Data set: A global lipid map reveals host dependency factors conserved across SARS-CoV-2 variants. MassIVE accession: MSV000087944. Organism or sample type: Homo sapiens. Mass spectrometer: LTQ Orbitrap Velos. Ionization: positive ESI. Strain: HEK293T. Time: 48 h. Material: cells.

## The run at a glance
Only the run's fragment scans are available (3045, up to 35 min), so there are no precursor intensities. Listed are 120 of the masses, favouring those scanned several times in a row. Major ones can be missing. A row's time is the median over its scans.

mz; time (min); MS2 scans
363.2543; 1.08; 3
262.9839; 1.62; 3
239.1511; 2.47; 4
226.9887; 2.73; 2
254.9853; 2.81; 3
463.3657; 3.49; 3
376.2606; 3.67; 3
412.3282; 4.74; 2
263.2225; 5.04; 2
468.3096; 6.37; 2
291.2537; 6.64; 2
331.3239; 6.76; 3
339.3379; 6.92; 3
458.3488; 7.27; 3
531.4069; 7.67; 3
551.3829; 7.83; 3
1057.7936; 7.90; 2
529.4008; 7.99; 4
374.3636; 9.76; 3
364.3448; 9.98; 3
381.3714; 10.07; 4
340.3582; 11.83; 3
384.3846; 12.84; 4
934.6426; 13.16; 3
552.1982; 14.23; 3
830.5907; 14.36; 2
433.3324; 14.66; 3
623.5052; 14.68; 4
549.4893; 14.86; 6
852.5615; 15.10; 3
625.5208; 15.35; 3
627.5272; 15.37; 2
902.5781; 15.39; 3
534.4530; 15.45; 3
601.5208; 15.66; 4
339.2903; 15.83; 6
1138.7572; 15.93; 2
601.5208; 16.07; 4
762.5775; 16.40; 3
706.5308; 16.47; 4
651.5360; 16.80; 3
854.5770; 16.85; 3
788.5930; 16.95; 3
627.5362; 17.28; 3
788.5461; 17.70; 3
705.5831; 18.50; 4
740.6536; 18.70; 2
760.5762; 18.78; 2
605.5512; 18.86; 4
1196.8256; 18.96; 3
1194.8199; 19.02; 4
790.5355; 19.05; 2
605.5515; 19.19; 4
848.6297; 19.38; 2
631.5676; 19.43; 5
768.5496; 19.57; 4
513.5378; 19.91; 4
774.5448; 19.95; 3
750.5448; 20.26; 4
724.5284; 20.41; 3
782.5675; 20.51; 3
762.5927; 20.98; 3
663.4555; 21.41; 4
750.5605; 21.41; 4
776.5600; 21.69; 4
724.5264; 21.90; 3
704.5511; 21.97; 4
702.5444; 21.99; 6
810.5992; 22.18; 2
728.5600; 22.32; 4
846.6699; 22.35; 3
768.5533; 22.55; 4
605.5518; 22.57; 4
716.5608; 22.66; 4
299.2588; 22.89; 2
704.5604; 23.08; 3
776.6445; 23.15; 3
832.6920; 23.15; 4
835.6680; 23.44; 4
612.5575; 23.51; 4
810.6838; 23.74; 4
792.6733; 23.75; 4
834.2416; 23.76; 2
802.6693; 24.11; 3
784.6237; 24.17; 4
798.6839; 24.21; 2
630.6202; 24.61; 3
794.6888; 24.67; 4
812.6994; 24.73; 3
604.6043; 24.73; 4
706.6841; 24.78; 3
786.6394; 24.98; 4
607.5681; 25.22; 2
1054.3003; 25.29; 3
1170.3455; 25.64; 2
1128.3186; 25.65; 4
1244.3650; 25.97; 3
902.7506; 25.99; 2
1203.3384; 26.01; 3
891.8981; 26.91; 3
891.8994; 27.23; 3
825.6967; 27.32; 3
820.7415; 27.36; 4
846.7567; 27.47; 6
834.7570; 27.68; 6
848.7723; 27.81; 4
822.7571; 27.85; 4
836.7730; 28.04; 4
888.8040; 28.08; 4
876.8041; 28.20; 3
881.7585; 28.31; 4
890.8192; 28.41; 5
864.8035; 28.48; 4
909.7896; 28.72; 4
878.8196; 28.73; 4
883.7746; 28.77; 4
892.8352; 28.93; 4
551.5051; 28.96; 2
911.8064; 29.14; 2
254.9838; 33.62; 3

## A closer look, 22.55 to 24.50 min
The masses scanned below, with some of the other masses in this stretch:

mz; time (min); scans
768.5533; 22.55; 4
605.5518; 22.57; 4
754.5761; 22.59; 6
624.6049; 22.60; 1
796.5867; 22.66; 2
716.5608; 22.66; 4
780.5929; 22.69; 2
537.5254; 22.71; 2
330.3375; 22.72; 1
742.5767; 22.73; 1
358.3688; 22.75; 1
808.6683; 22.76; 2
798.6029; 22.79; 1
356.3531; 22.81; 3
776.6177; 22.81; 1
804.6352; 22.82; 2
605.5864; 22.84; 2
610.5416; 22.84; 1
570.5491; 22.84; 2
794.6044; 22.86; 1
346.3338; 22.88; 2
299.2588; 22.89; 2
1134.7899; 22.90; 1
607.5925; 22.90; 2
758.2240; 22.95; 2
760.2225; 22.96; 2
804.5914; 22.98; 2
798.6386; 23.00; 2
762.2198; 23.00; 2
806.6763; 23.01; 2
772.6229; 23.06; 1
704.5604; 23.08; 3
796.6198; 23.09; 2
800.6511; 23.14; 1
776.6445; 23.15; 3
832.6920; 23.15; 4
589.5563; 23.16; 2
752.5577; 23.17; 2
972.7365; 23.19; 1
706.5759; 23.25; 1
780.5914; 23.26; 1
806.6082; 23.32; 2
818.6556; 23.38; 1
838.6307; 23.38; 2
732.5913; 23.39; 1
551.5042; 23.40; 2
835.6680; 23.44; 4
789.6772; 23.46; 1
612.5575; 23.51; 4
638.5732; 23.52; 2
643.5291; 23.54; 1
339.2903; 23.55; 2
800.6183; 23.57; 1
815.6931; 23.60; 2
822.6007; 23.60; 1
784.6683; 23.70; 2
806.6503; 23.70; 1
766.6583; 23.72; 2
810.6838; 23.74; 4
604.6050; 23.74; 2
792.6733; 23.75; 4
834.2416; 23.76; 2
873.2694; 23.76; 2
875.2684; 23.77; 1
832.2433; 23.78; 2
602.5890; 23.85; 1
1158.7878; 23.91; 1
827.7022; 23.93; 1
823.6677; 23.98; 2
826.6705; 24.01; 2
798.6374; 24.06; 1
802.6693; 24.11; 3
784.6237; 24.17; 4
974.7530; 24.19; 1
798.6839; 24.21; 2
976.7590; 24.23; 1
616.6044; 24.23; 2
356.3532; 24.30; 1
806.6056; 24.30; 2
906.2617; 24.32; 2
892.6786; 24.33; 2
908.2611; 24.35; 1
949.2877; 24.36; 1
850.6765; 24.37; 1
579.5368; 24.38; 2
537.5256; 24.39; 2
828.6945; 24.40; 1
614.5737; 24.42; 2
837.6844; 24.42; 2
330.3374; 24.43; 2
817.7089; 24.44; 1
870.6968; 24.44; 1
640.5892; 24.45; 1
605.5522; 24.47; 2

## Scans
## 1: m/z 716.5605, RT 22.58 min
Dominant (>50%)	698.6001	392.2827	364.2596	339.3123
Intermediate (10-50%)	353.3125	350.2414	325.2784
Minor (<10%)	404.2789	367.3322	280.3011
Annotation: Ion formula probably C40H79NO7P+. A better scan would help confirm this.

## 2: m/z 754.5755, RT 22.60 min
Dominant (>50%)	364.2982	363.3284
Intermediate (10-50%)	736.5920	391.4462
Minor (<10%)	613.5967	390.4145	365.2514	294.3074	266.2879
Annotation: Ion formula probably C43H81NO7P+. (p = 0.75). Likely class: Glycerophospholipids.
Peak assignments:
- 364.2982 C19H43NO3P+

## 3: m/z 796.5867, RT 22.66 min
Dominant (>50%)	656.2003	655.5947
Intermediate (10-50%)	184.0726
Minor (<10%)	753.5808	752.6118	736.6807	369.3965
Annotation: Ion formula probably C45H83NO8P+. (p = 0.82) Likely class: Glycerophospholipids.

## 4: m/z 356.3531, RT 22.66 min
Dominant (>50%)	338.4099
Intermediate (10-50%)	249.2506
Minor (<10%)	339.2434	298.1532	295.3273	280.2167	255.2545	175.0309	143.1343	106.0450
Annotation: The ion is C22H46NO2+. Much of the strong signal is not assigned to this ion.

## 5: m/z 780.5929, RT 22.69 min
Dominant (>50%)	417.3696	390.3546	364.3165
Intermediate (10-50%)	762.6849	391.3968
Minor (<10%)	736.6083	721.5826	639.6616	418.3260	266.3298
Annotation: Ion formula probably C45H83NO7P+. A better scan would help confirm this.

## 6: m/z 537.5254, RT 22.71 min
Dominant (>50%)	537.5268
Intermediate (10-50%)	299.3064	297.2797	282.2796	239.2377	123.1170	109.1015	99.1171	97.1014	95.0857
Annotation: By mass alone: 123.1170 C9H15+, 109.1015 C8H13+, 99.1171 C7H15+, 97.1014 C7H13+, 95.0857 C7H11+.

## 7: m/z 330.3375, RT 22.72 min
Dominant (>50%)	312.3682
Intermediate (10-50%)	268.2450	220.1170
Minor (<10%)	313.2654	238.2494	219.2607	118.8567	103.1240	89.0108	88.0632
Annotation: Ion formula probably C20H44NO2+. Much of the strong signal is not assigned to this ion.

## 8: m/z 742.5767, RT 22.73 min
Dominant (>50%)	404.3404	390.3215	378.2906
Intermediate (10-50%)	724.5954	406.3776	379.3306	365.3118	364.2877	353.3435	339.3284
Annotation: Ion formula probably C42H81NO7P+.

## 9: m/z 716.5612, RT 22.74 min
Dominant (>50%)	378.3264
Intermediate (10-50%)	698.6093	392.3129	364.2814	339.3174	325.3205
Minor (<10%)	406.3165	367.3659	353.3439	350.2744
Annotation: Ion formula probably C40H79NO7P+. A better scan would help confirm this. (p = 0.70)

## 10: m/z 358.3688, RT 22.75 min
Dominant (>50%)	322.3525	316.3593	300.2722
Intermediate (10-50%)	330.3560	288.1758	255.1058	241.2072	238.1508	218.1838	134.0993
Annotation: Ion formula probably C22H48NO2+. Much of the strong signal is not assigned to this ion.

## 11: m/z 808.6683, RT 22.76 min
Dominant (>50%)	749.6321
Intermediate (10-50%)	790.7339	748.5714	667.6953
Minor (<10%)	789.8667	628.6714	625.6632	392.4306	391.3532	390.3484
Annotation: A weak lead: HexCer 42:2;O3, C48H91NO9, [M+H-H2O]+. (p = 0.51).
Peak assignments:
- 749.6321 C46H85O7+

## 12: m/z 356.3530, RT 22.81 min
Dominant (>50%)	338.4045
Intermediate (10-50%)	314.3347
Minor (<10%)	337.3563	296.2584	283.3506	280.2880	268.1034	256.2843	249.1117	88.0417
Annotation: Ion formula probably C22H46NO2+. Much of the strong signal is not assigned to this ion.

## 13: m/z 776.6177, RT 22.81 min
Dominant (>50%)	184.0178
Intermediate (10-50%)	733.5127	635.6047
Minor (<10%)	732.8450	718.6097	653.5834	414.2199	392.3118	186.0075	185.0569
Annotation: Ion formula probably C43H87NO8P+. Much of the strong signal is not assigned to this ion.

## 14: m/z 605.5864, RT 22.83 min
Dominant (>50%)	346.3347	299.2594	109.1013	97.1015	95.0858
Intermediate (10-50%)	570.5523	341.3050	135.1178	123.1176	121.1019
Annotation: Likely inorganic or metal-containing ion. A better scan would help confirm this. (p = 0.78)

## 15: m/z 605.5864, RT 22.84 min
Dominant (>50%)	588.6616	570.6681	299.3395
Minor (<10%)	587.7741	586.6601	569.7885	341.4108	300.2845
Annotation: Likely inorganic or metal-containing ion. (p = 0.65)

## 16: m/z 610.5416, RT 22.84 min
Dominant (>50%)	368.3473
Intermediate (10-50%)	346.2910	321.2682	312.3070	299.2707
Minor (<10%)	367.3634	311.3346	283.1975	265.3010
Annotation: Ion formula probably C37H72NO5+. A better scan would help confirm this.

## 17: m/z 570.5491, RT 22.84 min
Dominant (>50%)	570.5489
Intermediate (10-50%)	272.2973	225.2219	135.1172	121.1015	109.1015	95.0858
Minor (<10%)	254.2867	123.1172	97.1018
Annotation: Ion formula probably C35H72NO4+. A better scan would help confirm this. (p = 0.54).
Peak assignments:
- 570.5489 precursor
- 225.2219 C15H29O+
- 135.1172 C10H15+
- 123.1172 C9H15+
- 121.1015 C9H13+
- 109.1015 C8H13+
- 97.1018 C7H13+
- 95.0858 C7H11+

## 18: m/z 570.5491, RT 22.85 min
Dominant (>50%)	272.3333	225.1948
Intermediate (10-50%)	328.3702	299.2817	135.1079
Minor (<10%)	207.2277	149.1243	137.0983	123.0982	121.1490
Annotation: Ion formula probably C35H72NO4+. A better scan would help confirm this. Much of the strong signal is not assigned to this ion.

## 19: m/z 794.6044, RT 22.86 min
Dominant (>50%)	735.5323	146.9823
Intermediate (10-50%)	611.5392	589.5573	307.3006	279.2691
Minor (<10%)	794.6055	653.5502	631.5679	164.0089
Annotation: A weak lead: PC O-36:2, C44H86NO7P, [M+Na]+. (p = 0.64).
Peak assignments:
- 794.6055 precursor
- 735.5323 C41H77NaO7P+
- 631.5679 C41H75O4+
- 589.5573 C39H73O3+
- 307.3006 C21H39O+
- 279.2691 C19H35O+
- 164.0089 C2H8NNaO4P+
- 146.9823 C2H5NaO4P+

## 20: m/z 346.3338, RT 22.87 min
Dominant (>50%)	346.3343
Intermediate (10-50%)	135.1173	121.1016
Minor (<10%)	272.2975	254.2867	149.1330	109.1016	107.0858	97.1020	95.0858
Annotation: By mass alone: 135.1173 C10H15+, 121.1016 C9H13+, 109.1016 C8H13+, 107.0858 C8H11+, 97.1020 C7H13+, 95.0858 C7H11+.

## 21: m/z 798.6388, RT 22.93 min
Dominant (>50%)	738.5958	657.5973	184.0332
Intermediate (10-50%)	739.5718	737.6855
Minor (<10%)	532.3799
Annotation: Ion formula probably C46H89NO7P+.

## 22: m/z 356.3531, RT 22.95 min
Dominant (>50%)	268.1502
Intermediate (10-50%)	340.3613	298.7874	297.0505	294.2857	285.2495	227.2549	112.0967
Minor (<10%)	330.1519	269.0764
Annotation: The ion is C22H46NO2+. Much of the strong signal is not assigned to this ion.

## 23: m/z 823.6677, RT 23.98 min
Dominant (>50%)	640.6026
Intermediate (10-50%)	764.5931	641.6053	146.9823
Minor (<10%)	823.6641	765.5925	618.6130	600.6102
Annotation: Likely formula C46H93N2O6P ([M+Na]+, ion C46H93N2NaO6P+). (p = 0.98). Likely class: Sphingolipids.
Peak assignments:
- 823.6641 precursor
- 765.5925 C42H83N2NaO6P+
- 764.5931 C43H84NNaO6P+
- 146.9823 C2H5NaO4P+

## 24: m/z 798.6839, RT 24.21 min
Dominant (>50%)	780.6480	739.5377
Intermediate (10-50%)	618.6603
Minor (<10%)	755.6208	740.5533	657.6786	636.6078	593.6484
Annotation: Ion formula probably C47H92NO8+. A better scan would help confirm this.

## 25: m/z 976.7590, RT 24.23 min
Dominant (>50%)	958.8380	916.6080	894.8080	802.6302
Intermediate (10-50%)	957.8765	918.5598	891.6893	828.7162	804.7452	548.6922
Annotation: Ion formula probably C54H104NO13+. The selected precursor is its M+2 isotope peak.

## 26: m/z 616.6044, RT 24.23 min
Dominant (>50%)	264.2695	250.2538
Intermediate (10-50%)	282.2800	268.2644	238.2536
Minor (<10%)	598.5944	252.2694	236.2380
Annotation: Lipid: Cer 41:2;O2 (C41H79NO3, [M+H-H2O]+).
Peak assignments:
- 282.2800 C18H36NO+
- 268.2644 C17H34NO+
- 264.2695 C18H34N+
- 252.2694 C17H34N+
- 250.2538 C17H32N+
- 238.2536 C16H32N+

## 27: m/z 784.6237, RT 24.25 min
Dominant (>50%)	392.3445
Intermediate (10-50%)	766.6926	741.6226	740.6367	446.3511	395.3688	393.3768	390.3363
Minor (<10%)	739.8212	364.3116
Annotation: Ion formula probably C45H87NO7P+. A better scan would help confirm this.

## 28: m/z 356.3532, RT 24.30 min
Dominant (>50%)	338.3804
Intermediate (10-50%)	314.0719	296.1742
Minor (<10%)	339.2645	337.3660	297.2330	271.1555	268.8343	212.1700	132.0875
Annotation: The ion is C22H46NO2+. Much of the strong signal is not assigned to this ion.

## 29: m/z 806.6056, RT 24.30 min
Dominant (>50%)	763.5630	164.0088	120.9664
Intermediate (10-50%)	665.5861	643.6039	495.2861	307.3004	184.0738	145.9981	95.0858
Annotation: Ion formula probably C45H86NNaO7P+. (p = 0.65). Likely class: Glycerophospholipids.
Peak assignments:
- 763.5630 C43H81NaO7P+
- 665.5861 C43H78NaO3+
- 495.2861 C25H45NaO6P+
- 307.3004 C21H39O+
- 164.0088 C2H8NNaO4P+
- 145.9981 C2H6NNaO3P+
- 95.0858 C7H11+

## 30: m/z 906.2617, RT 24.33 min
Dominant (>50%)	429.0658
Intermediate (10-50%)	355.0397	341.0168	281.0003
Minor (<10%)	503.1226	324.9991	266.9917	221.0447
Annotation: Likely siloxane background ion. A better scan would help confirm this. (p = 0.93)

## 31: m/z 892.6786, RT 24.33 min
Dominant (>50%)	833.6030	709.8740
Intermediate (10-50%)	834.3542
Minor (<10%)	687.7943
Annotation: The ion is C50H96NNaO8P+. A better scan would help confirm this. Much of the strong signal is not assigned to this ion.

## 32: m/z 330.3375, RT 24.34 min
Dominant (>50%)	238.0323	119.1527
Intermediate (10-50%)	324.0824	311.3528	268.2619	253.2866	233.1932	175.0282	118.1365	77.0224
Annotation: Ion formula probably C20H44NO2+. Much of the strong signal is not assigned to this ion.

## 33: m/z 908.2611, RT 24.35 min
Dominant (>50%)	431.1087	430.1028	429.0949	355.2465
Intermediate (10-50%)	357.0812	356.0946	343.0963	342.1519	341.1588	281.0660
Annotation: Likely siloxane background ion. A better scan would help confirm this. (p = 0.93)

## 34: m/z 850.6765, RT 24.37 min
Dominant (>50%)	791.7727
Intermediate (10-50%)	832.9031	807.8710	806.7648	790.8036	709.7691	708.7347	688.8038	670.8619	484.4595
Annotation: Ion formula probably C48H93NNaO9+. This ion alone may not settle the call.

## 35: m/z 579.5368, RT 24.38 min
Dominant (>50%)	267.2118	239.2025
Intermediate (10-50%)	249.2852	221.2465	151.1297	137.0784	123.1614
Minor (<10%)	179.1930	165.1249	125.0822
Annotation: The ion is C37H71O4+. A better scan would help confirm this.

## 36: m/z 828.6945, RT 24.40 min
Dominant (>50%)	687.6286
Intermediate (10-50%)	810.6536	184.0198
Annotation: Probably HexCer 42:0;O4, C48H95NO10, as [M+H-H2O]+. A better scan would help confirm this. (p = 0.71).
Peak assignments:
- 687.6286 C45H83O4+

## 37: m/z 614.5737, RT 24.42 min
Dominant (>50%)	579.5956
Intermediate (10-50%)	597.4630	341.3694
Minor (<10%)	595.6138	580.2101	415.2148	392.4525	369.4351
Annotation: Ion formula probably C37H76NO5+. A better scan would help confirm this. Much of the strong signal is not assigned to this ion.

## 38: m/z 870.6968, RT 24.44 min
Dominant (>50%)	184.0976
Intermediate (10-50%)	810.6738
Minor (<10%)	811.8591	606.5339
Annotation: Ion formula probably C50H97NO8P+. (p = 0.84). Likely class: Glycerophospholipids.
Peak assignments:
- 810.6738 C48H93NO6P+
- 184.0976 C9H14NO3+

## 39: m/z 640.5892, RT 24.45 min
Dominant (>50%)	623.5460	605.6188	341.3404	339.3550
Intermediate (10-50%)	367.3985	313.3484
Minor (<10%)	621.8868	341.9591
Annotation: Ion formula probably C39H78NO5+. A better scan would help confirm this. Much of the strong signal is not assigned to this ion.

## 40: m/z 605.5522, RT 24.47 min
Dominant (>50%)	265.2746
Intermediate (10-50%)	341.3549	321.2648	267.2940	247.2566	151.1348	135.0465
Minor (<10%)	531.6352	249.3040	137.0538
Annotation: Ion formula probably C39H73O4+. A better scan would help confirm this. Much of the strong signal is not assigned to this ion.

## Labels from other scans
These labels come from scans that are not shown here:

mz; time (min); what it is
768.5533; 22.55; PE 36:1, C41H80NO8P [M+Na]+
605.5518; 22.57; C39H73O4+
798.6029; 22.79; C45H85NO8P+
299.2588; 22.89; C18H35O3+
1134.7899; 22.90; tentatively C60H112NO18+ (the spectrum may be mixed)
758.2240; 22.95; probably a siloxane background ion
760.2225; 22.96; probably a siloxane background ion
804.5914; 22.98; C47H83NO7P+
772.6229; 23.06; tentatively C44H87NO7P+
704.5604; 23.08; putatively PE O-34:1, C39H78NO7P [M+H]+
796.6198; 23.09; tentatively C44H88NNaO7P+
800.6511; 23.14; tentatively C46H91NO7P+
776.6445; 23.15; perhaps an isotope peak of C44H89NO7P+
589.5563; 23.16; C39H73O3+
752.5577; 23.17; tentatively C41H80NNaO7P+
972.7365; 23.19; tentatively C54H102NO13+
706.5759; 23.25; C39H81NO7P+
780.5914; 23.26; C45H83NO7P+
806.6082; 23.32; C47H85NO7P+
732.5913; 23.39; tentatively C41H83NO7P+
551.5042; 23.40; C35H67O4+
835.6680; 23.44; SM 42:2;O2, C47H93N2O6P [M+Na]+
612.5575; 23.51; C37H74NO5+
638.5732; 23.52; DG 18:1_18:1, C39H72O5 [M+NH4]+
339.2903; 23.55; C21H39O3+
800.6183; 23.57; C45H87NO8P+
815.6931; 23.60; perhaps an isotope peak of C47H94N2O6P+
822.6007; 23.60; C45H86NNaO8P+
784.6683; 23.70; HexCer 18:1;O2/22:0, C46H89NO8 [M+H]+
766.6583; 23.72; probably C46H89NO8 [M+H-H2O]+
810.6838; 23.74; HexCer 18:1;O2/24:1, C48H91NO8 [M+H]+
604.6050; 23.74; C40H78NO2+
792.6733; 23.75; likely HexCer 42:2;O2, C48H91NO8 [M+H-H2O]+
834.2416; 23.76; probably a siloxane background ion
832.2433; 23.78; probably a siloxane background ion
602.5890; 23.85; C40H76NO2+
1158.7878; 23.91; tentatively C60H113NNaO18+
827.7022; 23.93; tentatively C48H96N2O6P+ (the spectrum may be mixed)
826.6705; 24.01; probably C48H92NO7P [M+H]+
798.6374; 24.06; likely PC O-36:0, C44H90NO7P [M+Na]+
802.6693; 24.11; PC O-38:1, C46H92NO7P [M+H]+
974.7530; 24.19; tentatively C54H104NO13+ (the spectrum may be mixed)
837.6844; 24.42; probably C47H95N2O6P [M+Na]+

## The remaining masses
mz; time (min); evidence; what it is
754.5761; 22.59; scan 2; tentatively C43H81NO7P+
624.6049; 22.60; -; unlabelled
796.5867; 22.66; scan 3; tentatively C45H83NO8P+
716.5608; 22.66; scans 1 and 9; tentatively C40H79NO7P+
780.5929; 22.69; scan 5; tentatively C45H83NO7P+
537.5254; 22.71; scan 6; unlabelled
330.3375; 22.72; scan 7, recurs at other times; tentatively C20H44NO2+ (the spectrum may be mixed) (perhaps background, or a peak's tail)
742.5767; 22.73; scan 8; tentatively C42H81NO7P+
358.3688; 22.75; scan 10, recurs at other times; tentatively C22H48NO2+ (the spectrum may be mixed) (perhaps background, or a peak's tail)
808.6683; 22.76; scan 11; tentatively HexCer 42:2;O3, C48H91NO9 [M+H-H2O]+
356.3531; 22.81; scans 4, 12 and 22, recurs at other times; probably C22H46NO2+ (the spectrum may be mixed) (perhaps background, or a peak's tail)
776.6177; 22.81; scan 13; tentatively C43H87NO8P+ (the spectrum may be mixed)
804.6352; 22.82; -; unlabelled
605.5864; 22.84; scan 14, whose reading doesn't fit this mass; unlabelled
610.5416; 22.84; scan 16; tentatively C37H72NO5+
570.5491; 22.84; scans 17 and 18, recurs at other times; tentatively C35H72NO4+ (perhaps background, or a peak's tail)
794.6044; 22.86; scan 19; tentatively PC O-36:2, C44H86NO7P [M+Na]+
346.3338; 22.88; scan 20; unlabelled
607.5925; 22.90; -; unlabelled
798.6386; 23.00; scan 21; tentatively C46H89NO7P+
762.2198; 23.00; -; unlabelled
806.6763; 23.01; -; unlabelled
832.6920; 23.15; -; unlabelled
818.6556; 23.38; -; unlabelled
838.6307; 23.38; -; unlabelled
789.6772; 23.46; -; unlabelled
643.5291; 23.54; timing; probably [M+Na]+ of the molecule that gives 638.5732 (DG 18:1_18:1)
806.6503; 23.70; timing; probably [M+Na]+ of the molecule that gives 784.6683 (HexCer 18:1;O2/22:0)
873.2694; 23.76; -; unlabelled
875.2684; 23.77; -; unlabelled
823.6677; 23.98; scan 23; probably C46H93N2O6P [M+Na]+
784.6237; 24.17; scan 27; tentatively C45H87NO7P+
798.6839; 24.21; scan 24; tentatively C47H92NO8+
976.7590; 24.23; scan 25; perhaps an isotope peak of C54H104NO13+
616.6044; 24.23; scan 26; Cer 41:2;O2, C41H79NO3 [M+H-H2O]+
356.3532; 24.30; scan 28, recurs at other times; probably C22H46NO2+ (the spectrum may be mixed) (perhaps background, or a peak's tail)
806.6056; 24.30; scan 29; tentatively C45H86NNaO7P+
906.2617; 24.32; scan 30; probably a siloxane background ion
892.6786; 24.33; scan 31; probably C50H96NNaO8P+ (the spectrum may be mixed)
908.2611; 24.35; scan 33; probably a siloxane background ion
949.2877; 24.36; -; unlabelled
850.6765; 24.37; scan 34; tentatively C48H93NNaO9+
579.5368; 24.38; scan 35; probably C37H71O4+
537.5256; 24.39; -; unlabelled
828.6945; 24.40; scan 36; likely HexCer 42:0;O4, C48H95NO10 [M+H-H2O]+
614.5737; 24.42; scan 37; tentatively C37H76NO5+ (the spectrum may be mixed)
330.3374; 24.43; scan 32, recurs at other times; tentatively C20H44NO2+ (the spectrum may be mixed) (perhaps background, or a peak's tail)
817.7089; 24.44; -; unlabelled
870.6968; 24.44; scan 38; tentatively C50H97NO8P+
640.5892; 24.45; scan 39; tentatively C39H78NO5+ (the spectrum may be mixed)
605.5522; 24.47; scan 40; tentatively C39H73O4+ (the spectrum may be mixed)

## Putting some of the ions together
- At 23.52 min, 2 masses probably come from one molecule, DG 18:1_18:1 (C39H72O5): 638.5732 [M+NH4]+ and 643.5291 [M+Na]+.
- At 23.70 min, 2 masses probably come from one molecule, HexCer 18:1;O2/22:0 (C46H89NO8): 784.6683 [M+H]+ and 806.6503 [M+Na]+.